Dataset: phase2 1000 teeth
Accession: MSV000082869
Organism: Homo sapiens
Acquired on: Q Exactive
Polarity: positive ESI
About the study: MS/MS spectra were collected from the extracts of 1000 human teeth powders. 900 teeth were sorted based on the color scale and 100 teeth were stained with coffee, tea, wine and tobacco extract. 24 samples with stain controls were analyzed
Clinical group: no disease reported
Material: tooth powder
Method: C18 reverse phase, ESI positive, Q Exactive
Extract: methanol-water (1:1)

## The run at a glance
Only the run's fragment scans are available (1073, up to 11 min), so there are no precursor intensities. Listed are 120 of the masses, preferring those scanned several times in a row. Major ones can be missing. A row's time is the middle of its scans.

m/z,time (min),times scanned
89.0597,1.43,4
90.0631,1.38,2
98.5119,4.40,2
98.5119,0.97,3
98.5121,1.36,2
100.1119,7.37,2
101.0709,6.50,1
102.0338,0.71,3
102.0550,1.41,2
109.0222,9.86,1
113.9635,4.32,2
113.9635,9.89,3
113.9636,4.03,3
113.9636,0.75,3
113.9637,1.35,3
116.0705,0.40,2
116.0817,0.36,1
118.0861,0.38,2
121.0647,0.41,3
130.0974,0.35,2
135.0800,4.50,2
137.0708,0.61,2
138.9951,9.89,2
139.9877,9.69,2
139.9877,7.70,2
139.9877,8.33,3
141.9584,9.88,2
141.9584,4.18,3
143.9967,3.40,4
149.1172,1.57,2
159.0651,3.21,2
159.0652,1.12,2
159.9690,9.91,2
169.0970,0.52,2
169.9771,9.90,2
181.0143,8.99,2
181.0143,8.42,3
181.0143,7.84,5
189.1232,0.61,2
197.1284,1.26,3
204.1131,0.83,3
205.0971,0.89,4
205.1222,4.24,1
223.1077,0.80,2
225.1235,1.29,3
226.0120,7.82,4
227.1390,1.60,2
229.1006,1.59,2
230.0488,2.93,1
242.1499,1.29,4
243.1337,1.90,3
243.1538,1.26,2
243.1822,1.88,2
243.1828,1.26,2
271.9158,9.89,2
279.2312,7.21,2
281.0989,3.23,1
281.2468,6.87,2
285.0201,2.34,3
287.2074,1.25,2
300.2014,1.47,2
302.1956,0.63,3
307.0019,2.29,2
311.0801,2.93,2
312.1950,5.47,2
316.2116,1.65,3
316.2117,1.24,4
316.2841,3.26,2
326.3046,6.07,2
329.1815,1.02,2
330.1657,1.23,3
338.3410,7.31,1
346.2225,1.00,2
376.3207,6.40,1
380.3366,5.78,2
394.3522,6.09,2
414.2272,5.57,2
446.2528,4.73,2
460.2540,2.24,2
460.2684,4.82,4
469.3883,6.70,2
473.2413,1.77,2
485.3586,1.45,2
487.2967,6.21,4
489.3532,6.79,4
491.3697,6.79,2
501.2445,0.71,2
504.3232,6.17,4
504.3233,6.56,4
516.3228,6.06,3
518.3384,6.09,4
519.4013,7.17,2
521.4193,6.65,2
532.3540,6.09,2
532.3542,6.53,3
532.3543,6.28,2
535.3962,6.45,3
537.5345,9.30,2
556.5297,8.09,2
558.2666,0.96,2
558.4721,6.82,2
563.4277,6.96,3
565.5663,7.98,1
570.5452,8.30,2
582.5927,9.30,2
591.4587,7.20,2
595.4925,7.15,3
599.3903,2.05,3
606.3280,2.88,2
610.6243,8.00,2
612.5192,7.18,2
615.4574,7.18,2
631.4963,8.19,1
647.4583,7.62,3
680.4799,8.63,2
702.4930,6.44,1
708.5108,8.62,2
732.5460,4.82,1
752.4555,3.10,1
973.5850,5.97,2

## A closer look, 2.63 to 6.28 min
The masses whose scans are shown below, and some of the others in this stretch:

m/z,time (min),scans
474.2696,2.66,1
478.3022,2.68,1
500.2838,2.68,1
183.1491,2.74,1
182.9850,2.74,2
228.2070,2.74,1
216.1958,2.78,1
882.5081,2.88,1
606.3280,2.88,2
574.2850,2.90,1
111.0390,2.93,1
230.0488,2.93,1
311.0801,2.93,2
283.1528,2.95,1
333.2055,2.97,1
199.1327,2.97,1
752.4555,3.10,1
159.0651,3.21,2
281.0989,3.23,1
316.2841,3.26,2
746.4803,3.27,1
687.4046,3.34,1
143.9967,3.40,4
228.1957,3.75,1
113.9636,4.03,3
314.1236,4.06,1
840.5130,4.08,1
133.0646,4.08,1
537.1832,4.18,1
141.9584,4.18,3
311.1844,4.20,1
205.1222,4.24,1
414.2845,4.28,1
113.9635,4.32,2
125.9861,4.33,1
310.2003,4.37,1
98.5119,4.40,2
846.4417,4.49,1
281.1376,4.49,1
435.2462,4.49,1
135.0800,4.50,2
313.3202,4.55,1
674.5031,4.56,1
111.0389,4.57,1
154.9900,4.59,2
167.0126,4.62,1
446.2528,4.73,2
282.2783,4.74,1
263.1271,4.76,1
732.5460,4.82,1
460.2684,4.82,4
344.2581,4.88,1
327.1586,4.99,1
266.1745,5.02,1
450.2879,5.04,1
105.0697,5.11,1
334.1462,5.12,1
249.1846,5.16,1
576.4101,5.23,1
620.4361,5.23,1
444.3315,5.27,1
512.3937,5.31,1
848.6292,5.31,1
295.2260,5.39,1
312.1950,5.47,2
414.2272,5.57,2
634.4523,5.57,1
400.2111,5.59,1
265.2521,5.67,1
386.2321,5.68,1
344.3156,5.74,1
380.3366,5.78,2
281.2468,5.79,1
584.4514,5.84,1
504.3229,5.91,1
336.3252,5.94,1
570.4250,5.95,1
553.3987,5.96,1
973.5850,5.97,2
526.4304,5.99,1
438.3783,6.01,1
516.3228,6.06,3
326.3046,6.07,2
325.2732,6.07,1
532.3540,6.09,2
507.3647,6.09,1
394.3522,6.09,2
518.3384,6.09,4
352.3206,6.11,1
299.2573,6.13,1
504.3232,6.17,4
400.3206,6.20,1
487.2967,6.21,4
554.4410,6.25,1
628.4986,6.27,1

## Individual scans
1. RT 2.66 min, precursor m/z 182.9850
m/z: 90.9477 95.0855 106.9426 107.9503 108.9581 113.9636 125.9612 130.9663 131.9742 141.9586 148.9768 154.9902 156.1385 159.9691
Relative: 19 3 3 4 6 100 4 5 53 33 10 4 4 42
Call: Reads as inorganic or metal-containing ion.

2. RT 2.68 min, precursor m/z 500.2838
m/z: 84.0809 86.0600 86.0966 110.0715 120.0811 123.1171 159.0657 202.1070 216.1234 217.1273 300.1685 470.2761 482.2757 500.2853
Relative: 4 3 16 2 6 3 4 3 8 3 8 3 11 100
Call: [M+Na]+ of C24H39N5O5; a weak lead is CC(C)CC(NC(=O)C(CC(C)C)NC(=O)C(Cc1ccccc1)NC(=O)C(N)CO)C(N)=O or something close to it. Class: Polypeptides. A better scan would help confirm this.
Annotated peaks:
  m/z 500.2853 precursor
  m/z 482.2757 C24H37N5NaO4+ loss of H2O
  m/z 470.2761 C23H37N5NaO4+ loss of CH2O
  m/z 300.1685 C15H23N3NaO2+
  m/z 123.1171 C9H15+
  m/z 120.0811 C8H10N+
  m/z 110.0715 C5H8N3+
  m/z 86.0966 C5H12N+
  m/z 86.0600 C4H8NO+
  m/z 84.0809 C5H10N+

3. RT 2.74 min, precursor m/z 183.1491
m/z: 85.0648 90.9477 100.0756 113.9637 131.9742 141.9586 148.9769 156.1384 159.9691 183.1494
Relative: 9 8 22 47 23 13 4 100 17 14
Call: Likely formula C10H18N2O ([M+H]+, ion C10H19N2O+). A better scan would help confirm this.
Annotated peaks:
  m/z 183.1494 precursor
  m/z 156.1384 C9H18NO+ loss of HCN
  m/z 100.0756 C5H10NO+ loss of C5H9N
  m/z 85.0648 C5H9O+ loss of C5H10N2

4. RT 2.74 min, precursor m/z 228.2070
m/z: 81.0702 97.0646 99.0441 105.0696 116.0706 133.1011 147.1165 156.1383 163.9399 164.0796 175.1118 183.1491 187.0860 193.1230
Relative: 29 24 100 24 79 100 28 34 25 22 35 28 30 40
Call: Best ion formula, uncertain: C12H26N3O+. A better scan would help confirm this.

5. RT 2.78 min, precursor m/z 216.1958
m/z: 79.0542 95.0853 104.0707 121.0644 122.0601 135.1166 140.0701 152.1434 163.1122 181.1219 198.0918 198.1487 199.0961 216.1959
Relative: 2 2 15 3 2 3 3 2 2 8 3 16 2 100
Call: Best ion formula, uncertain: C12H26NO2+.

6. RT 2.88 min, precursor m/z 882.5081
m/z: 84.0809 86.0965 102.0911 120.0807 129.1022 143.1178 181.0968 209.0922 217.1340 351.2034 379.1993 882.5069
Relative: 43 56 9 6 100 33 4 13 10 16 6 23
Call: Fragments with one fitting formula: 120.0807 C8H10N+, 86.0965 C5H12N+, 84.0809 C5H10N+. Often a marker: 86.0965 (leucine or isoleucine immonium), 84.0809 (lysine or pipecolate immonium); isomers are possible.

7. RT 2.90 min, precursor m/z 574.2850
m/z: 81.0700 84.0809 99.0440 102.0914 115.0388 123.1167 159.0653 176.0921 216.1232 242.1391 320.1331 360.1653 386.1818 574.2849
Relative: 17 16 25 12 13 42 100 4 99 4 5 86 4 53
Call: Best ion formula, uncertain: C27H44NO12+.
Annotated peaks:
  m/z 574.2849 precursor
  m/z 360.1653 C16H26NO8+
  m/z 320.1331 C13H22NO8+
  m/z 242.1391 C12H20NO4+
  m/z 216.1232 C10H18NO4+
  m/z 159.0653 C7H11O4+
  m/z 123.1167 C9H15+
  m/z 115.0388 C5H7O3+
  m/z 102.0914 C5H12NO+
  m/z 99.0440 C5H7O2+
  m/z 84.0809 C5H10N+
  m/z 81.0700 C6H9+

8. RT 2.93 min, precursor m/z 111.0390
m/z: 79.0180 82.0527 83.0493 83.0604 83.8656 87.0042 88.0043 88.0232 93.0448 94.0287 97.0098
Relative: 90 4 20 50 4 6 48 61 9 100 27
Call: No confident match or formula.

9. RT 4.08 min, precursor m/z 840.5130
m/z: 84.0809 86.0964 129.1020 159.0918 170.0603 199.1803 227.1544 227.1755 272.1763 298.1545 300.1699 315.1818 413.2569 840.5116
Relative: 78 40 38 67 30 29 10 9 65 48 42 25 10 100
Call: Fragments with one fitting formula: 159.0918 C10H11N2+, 86.0964 C5H12N+, 84.0809 C5H10N+. Often a marker: 159.0918 (tryptophan immonium), 86.0964 (leucine or isoleucine immonium), 84.0809 (lysine or pipecolate immonium); isomers are possible.

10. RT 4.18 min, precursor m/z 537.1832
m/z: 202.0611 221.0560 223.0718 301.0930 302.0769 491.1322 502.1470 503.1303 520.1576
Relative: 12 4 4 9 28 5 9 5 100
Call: Precursor loses NH3 to 520.1576. Candidate ion formulas, none certain: C24H33N4O6S2+, score 0.35; C23H29N4O11+, score 0.29; C26H30N2NaO9+, score 0.25.

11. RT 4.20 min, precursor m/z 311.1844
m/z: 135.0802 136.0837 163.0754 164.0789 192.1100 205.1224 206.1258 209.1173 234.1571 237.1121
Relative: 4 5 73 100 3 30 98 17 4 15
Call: Composition C17H27O5+; not identified further. A better scan would help confirm this. Much of the strong signal is not assigned to this ion.

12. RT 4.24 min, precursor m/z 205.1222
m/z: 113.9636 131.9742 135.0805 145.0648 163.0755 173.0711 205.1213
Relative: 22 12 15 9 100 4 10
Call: Best ion formula, uncertain: C13H17O2+.
Annotated peaks:
  m/z 205.1213 precursor
  m/z 163.0755 C10H11O2+ loss of C3H6
  m/z 145.0648 C10H9O+ loss of C3H8O
  m/z 135.0805 C9H11O+ loss of C4H6O

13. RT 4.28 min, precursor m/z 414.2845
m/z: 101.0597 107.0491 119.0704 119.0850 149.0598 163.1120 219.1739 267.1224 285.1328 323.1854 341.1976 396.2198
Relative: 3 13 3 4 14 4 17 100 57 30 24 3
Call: Composition C22H40NO6+; not identified further. Much of the strong signal is not assigned to this ion.

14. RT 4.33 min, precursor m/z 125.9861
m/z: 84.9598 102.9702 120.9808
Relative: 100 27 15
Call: Probably not a sample metabolite as such: calcium adduct ion, CaC3H4NO2+.

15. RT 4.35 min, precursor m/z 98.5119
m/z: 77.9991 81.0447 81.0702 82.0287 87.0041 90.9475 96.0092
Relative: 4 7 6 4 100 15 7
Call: Unknown.

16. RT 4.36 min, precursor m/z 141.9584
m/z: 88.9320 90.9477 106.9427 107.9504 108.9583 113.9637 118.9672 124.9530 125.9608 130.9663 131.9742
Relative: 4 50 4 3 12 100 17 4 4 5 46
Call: Reads as inorganic or metal-containing ion.

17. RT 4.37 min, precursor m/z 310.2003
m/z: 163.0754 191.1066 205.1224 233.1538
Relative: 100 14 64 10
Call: Candidate ion formulas, none certain: C17H28NO4+, score 0.88. Under C17H28NO4+: assigned product ions: 233.1538 C15H21O2+, 205.1224 C13H17O2+, 191.1066 C12H15O2+, 163.0754 C10H11O2+.

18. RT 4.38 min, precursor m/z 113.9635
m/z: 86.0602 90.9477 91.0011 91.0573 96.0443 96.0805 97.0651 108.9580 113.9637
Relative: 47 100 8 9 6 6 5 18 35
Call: No annotation.

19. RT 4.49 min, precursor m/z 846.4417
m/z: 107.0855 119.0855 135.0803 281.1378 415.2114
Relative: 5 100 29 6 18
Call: Best ion formula, uncertain: C48H64NO12+. Another ion of the same compound would help confirm this.
Annotated peaks:
  m/z 415.2114 C24H31O6+
  m/z 281.1378 C15H21O5+
  m/z 135.0803 C9H11O+
  m/z 119.0855 C9H11+
  m/z 107.0855 C8H11+

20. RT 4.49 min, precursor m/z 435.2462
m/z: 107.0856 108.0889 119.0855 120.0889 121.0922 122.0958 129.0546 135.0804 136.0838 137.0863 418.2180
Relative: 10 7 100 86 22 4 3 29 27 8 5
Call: Fragments with one fitting formula: 135.0804 C9H11O+, 119.0855 C9H11+, 107.0856 C8H11+.

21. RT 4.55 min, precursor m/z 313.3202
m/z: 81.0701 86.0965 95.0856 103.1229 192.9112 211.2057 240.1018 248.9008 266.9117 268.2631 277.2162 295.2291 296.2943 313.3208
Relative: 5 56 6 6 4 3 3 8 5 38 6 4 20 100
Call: [M+H]+ of C19H40N2O; a weak lead is N-(7-aminoheptyl)dodecanamide, CCCCCCCCCCCC(=O)NCCCCCCCN or something close to it.
Annotated peaks:
  m/z 313.3208 precursor
  m/z 296.2943 C19H38NO+ loss of NH3
  m/z 268.2631 C17H34NO+ loss of C2H7N
  m/z 211.2057 C14H27O+
  m/z 103.1229 C5H15N2+
  m/z 95.0856 C7H11+
  m/z 86.0965 C5H12N+
  m/z 81.0701 C6H9+

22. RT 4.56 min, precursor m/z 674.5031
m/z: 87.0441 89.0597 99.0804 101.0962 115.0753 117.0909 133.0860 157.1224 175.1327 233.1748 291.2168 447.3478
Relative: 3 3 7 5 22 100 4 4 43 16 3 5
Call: Likely PPG (11), CC(O)COC(C)COC(C)COC(C)COC(C)COC(C)COC(C)COC(C)COC(C)COC(C)COC(C)CO (C33H68O12, [M+NH4]+). Class: Organooxygen compounds.
Annotated peaks:
  m/z 233.1748 C12H25O4+
  m/z 175.1327 C9H19O3+
  m/z 157.1224 C9H17O2+
  m/z 117.0909 C6H13O2+
  m/z 115.0753 C6H11O2+
  m/z 101.0962 C6H13O+
  m/z 99.0804 C6H11O+
Candidates for C33H68O12 [M+NH4]+, with the chance of each:
  PPG (11), CC(O)COC(C)COC(C)COC(C)COC(C)COC(C)COC(C)COC(C)COC(C)COC(C)COC(C)CO (71%)
  other (29%)

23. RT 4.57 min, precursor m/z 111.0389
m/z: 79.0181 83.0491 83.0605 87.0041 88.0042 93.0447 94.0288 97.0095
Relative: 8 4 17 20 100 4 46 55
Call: No annotation.

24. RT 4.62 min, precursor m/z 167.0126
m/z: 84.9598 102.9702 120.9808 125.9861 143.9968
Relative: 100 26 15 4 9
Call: Reads as inorganic or metal-containing ion.

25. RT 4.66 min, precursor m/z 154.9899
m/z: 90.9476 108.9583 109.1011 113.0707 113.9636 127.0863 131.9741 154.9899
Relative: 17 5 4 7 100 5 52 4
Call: Reads as inorganic or metal-containing ion.

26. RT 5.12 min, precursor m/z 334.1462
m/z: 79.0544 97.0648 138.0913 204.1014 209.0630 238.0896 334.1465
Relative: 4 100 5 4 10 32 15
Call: Likely formula C18H23NO3S ([M+H]+, ion C18H24NO3S+).
Annotated peaks:
  m/z 334.1465 precursor
  m/z 238.0896 C12H16NO2S+ loss of C6H8O
  m/z 209.0630 C11H13O2S+
  m/z 204.1014 C12H14NO2+
  m/z 138.0913 C8H12NO+
  m/z 97.0648 C6H9O+

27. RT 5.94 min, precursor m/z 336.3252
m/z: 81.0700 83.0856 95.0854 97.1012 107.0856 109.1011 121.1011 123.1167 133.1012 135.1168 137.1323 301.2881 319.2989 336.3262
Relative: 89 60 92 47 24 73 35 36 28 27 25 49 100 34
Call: Likely formula C22H41NO ([M+H]+, ion C22H42NO+).
Annotated peaks:
  m/z 336.3262 precursor
  m/z 319.2989 C22H39O+ loss of NH3
  m/z 301.2881 C22H37+ loss of H2O + NH3
  m/z 137.1323 C10H17+
  m/z 135.1168 C10H15+
  m/z 133.1012 C10H13+
  m/z 123.1167 C9H15+
  m/z 121.1011 C9H13+
  m/z 109.1011 C8H13+
  m/z 107.0856 C8H11+
  m/z 97.1012 C7H13+
  m/z 95.0854 C7H11+
  m/z 83.0856 C6H11+
  m/z 81.0700 C6H9+

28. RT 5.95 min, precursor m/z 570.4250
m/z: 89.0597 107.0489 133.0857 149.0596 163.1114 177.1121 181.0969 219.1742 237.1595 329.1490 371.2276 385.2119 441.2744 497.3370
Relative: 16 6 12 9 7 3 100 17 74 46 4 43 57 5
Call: Level 3: C34H52N2O4 | [M+NH4]+ | Antioxidant 1024 or isomer | CC(C)(C)c1cc(CCC(=O)NNC(=O)CCc2cc(C(C)(C)C)c(O)c(C(C)(C)C)c2)cc(C(C)(C)C)c1O.
Annotated peaks:
  m/z 497.3370 C30H45N2O4+ loss of C4H11N
  m/z 441.2744 C26H37N2O4+
  m/z 385.2119 C22H29N2O4+
  m/z 329.1490 C18H21N2O4+
  m/z 237.1595 C13H21N2O2+
  m/z 219.1742 C15H23O+
  m/z 181.0969 C9H13N2O2+
  m/z 163.1114 C11H15O+
  m/z 149.0596 C9H9O2+
  m/z 107.0489 C7H7O+

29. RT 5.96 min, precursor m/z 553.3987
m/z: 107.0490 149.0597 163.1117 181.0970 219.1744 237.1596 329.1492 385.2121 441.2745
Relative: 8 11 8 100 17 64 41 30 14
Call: Comes out with scan 28, and together they fit one molecule, C34H52N2O4, as [M+NH4]+ there and [M+H]+ here. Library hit: Antioxidant 1024; C34H52N2O4; [M+H]+; C(CC(=O)NNC(=O)CCc1cc(C(C)(C)C)c(O)c(C(C)(C)C)c1)c1cc(C(C)(C)C)c(O)c(C(C)(C)C)c1.
Annotated peaks:
  m/z 441.2745 C26H37N2O4+
  m/z 385.2121 C22H29N2O4+
  m/z 329.1492 C18H21N2O4+
  m/z 237.1596 C13H21N2O2+
  m/z 219.1744 C15H23O+ (piece *Cc1cc(C(C)(C)C)c(O)c(C(C)(C)C)c1)
  m/z 181.0970 C9H13N2O2+
  m/z 163.1117 C11H15O+
  m/z 149.0597 C9H9O2+

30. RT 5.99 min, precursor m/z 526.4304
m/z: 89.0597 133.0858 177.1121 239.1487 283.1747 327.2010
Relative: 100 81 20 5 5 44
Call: Likely formula C27H56O8 ([M+NH4]+, ion C27H60NO8+). Class: Organooxygen compounds.
Annotated peaks:
  m/z 327.2010 C14H31O8+
  m/z 283.1747 C12H27O7+
  m/z 239.1487 C10H23O6+
Candidates for C27H56O8 [M+NH4]+, with the chance of each:
  CCCCCCCCCCCCCOCCOCCOCCOCCOCCOCCOCCO (19%)
  CCCCCCCCCCCC(C)OCCOCCOCCOCCOCCOCCOCCO (in silico) (10%)
  other (71%)

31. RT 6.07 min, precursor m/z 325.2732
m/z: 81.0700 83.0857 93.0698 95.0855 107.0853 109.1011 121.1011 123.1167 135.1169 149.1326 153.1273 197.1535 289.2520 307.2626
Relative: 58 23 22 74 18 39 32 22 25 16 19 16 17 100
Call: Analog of FA 20:3; mass difference +18.0106, +H2O. That gives C20H37O3+. Reads as water added: a hydrated form, or a less dehydrated ion of the same compound. The formula is firmer than the structure.
Annotated peaks:
  m/z 307.2626 C20H35O2+ loss of H2O
  m/z 289.2520 C20H33O+ loss of 2 H2O
  m/z 197.1535 C12H21O2+
  m/z 153.1273 C10H17O+
  m/z 149.1326 C11H17+
  m/z 135.1169 C10H15+
  m/z 123.1167 C9H15+
  m/z 121.1011 C9H13+
  m/z 109.1011 C8H13+
  m/z 107.0853 C8H11+
  m/z 95.0855 C7H11+
  m/z 93.0698 C7H9+
  m/z 83.0857 C6H11+
  m/z 81.0700 C6H9+

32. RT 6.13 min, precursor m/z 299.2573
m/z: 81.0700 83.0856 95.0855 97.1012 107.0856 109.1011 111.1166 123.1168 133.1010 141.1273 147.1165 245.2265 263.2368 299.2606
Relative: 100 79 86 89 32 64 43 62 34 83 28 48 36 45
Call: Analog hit: FA 18:2 | [M+H]+ | delta +18.0106 | +H2O. Ion formula C18H35O3+. Suggests water added: a hydrated form, or a less dehydrated ion of the same compound. The scaffold is a hypothesis.
Annotated peaks:
  m/z 299.2606 precursor
  m/z 263.2368 C18H31O+ loss of 2 H2O
  m/z 245.2265 C18H29+ loss of 3 H2O
  m/z 147.1165 C11H15+
  m/z 141.1273 C9H17O+
  m/z 133.1010 C10H13+
  m/z 123.1168 C9H15+
  m/z 111.1166 C8H15+
  m/z 109.1011 C8H13+
  m/z 107.0856 C8H11+
  m/z 97.1012 C7H13+
  m/z 95.0855 C7H11+
  m/z 83.0856 C6H11+
  m/z 81.0700 C6H9+

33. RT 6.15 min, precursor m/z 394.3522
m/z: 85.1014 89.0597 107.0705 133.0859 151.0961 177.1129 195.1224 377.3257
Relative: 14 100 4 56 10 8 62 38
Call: Likely formula C21H44O5 ([M+NH4]+, ion C21H48NO5+). Class: Organooxygen compounds.
Annotated peaks:
  m/z 377.3257 C21H45O5+ loss of NH3
  m/z 195.1224 C8H19O5+
  m/z 151.0961 C6H15O4+
  m/z 85.1014 C6H13+
Candidates for C21H44O5 [M+NH4]+, with the chance of each:
  2-[2-[2-(2-tridecoxyethoxy)ethoxy]ethoxy]ethanol, CCCCCCCCCCCCCOCCOCCOCCOCCO (13%)
  2-[2-[2-(2-tridecan-7-yloxyethoxy)ethoxy]ethoxy]ethanol, CCCCCCC(CCCCCC)OCCOCCOCCOCCO (6%)
  CCCCCCCCCCCC(C)OCCOCCOCCOCCO (in silico) (4%)
  other (77%)

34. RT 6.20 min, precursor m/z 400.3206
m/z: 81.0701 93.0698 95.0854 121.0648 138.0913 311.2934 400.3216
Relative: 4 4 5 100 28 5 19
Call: Lipid FA 18:2 amide of tyramine (C26H41NO2, [M+H]+), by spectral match. Ambiguous: *NCc1cccc(OC)c1 with * = one 18:2 acyl chain fits too. Belongs to N-acyl amide.
Annotated peaks:
  m/z 400.3216 precursor
  m/z 138.0913 C8H12NO+
  m/z 121.0648 C8H9O+
  m/z 95.0854 C7H11+
  m/z 93.0698 C7H9+
  m/z 81.0701 C6H9+

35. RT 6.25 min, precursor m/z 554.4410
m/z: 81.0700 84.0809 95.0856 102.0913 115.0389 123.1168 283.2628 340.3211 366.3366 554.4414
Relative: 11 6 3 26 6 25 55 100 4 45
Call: Composition C32H60NO6+; not identified further. Class: Fatty Acyls.
Annotated peaks:
  m/z 554.4414 precursor
  m/z 340.3211 C21H42NO2+
  m/z 283.2628 C18H35O2+
  m/z 123.1168 C9H15+
  m/z 115.0389 C5H7O3+
  m/z 102.0913 C5H12NO+
  m/z 84.0809 C5H10N+
  m/z 81.0700 C6H9+

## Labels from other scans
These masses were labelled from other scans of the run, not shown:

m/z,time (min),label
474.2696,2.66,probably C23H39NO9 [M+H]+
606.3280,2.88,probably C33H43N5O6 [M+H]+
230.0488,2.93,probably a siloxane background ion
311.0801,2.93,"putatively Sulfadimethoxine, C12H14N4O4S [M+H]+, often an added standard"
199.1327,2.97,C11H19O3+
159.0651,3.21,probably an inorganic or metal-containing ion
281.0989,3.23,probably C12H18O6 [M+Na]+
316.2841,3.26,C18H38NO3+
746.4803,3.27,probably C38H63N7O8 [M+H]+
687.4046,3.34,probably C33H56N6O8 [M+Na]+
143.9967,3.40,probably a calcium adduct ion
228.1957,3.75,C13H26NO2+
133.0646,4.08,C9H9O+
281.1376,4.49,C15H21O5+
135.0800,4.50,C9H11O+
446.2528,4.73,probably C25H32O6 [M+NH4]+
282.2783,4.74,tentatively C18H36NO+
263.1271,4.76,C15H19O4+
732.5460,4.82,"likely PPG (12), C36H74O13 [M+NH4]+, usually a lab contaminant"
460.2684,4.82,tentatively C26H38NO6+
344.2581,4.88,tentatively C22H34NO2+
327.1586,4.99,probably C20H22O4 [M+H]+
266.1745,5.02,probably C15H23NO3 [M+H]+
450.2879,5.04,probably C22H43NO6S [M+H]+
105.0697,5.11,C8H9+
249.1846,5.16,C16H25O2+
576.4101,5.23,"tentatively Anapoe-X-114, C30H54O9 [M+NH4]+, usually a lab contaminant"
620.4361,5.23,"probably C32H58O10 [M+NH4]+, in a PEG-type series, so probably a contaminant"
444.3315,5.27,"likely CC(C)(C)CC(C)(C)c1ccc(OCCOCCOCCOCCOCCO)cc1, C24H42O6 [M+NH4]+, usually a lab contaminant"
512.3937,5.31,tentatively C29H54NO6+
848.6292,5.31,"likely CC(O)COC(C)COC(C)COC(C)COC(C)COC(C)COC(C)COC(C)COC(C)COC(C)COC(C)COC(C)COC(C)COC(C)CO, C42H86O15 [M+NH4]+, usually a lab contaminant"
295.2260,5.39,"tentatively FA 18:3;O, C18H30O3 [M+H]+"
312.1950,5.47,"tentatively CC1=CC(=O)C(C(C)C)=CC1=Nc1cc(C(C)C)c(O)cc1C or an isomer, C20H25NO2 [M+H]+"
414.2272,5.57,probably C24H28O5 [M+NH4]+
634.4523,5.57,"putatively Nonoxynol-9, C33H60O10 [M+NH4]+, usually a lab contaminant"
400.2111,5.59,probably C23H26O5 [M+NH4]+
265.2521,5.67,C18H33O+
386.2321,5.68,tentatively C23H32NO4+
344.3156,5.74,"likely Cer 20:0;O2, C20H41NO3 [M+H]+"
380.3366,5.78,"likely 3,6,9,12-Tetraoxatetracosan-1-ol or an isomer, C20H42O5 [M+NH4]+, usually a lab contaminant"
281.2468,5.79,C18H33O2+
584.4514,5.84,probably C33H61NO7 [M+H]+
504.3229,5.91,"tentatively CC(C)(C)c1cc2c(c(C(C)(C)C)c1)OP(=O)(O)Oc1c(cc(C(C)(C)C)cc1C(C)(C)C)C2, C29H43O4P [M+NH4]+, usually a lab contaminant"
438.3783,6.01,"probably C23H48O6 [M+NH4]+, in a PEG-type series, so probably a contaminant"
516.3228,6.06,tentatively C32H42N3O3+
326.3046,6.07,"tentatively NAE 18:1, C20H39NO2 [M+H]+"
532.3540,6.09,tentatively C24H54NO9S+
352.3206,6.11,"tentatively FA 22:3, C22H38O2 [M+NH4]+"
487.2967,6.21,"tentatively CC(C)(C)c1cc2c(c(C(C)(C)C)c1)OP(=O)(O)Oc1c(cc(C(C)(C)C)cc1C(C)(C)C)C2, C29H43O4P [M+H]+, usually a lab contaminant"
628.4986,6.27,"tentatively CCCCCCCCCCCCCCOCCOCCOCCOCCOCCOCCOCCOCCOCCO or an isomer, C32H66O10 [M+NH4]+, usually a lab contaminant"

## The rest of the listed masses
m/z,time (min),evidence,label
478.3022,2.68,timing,probably [M+H]+ of the molecule that gives 500.2838 (C24H39N5O5)
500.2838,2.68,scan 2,"tentatively CC(C)CC(NC(=O)C(CC(C)C)NC(=O)C(Cc1ccccc1)NC(=O)C(N)CO)C(N)=O or an isomer, C24H39N5O5 [M+Na]+"
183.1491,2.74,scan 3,probably C10H18N2O [M+H]+
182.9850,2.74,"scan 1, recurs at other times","probably an inorganic or metal-containing ion (perhaps background, or a peak's tail)"
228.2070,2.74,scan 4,tentatively C12H26N3O+
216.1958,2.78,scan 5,tentatively C12H26NO2+
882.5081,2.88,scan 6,not assigned
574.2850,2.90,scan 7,tentatively C27H44NO12+
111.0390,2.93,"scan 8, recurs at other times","not assigned (perhaps background, or a peak's tail)"
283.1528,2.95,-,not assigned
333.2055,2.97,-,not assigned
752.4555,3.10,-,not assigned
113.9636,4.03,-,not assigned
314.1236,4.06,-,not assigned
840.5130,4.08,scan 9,not assigned
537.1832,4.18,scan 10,not assigned
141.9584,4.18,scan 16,probably an inorganic or metal-containing ion
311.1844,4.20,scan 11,probably C17H27O5+ (the spectrum may be mixed)
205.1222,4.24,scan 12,tentatively C13H17O2+
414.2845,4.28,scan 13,probably C22H40NO6+ (the spectrum may be mixed)
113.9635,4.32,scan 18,not assigned
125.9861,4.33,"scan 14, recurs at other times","probably a calcium adduct ion (perhaps background, or a peak's tail)"
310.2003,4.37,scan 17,not assigned
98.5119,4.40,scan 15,not assigned
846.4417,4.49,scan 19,tentatively C48H64NO12+
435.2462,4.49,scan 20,not assigned
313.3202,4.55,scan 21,"tentatively N-(7-aminoheptyl)dodecanamide or an isomer, C19H40N2O [M+H]+"
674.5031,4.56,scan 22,"likely PPG (11), C33H68O12 [M+NH4]+, usually a lab contaminant"
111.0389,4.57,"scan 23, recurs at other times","not assigned (perhaps background, or a peak's tail)"
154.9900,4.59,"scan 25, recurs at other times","probably an inorganic or metal-containing ion (perhaps background, or a peak's tail)"
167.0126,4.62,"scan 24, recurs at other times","probably an inorganic or metal-containing ion (perhaps background, or a peak's tail)"
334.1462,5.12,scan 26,probably C18H23NO3S [M+H]+
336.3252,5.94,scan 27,probably C22H41NO [M+H]+
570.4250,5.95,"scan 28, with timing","probably [M+NH4]+ of the molecule that gives 553.3987 (putatively Antioxidant 1024), usually a lab contaminant"
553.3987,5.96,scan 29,"putatively Antioxidant 1024, C34H52N2O4 [M+H]+, usually a lab contaminant"
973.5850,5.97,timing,"probably [2M+H]+ of the molecule that gives 504.3229 (C29H43O4P), usually a lab contaminant"
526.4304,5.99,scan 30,"probably C27H56O8 [M+NH4]+, in a PEG-type series, so probably a contaminant"
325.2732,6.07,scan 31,C20H37O3+
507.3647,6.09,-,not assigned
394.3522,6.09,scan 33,"probably C21H44O5 [M+NH4]+, in a PEG-type series, so probably a contaminant"
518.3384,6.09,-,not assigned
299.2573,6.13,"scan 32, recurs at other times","C18H35O3+ (perhaps background, or a peak's tail)"
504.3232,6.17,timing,"probably [M+NH4]+ of the molecule that gives 487.2967 (C29H43O4P), usually a lab contaminant"
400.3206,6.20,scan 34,"putatively FA 18:2 amide of tyramine or an isomer, C26H41NO2 [M+H]+"
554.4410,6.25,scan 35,C32H60NO6+

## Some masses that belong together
- At 2.68 min, 2 masses probably come from one molecule, tentatively CC(C)CC(NC(=O)C(CC(C)C)NC(=O)C(Cc1ccccc1)NC(=O)C(N)CO)C(N)=O or an isomer (C24H39N5O5): 500.2838 [M+Na]+ and 478.3022 [M+H]+.
- At 5.91 min, 2 masses probably come from one molecule, tentatively CC(C)(C)c1cc2c(c(C(C)(C)C)c1)OP(=O)(O)Oc1c(cc(C(C)(C)C)cc1C(C)(C)C)C2 (C29H43O4P), usually a lab contaminant: 504.3229 [M+NH4]+ and 973.5850 [2M+H]+.
- At 5.96 min, 2 masses probably come from one molecule, putatively Antioxidant 1024 (C34H52N2O4), usually a lab contaminant: 553.3987 [M+H]+ and 570.4250 [M+NH4]+.
- At 6.21 min, 2 masses probably come from one molecule, tentatively CC(C)(C)c1cc2c(c(C(C)(C)C)c1)OP(=O)(O)Oc1c(cc(C(C)(C)C)cc1C(C)(C)C)C2 (C29H43O4P), usually a lab contaminant: 487.2967 [M+H]+ and 504.3232 [M+NH4]+.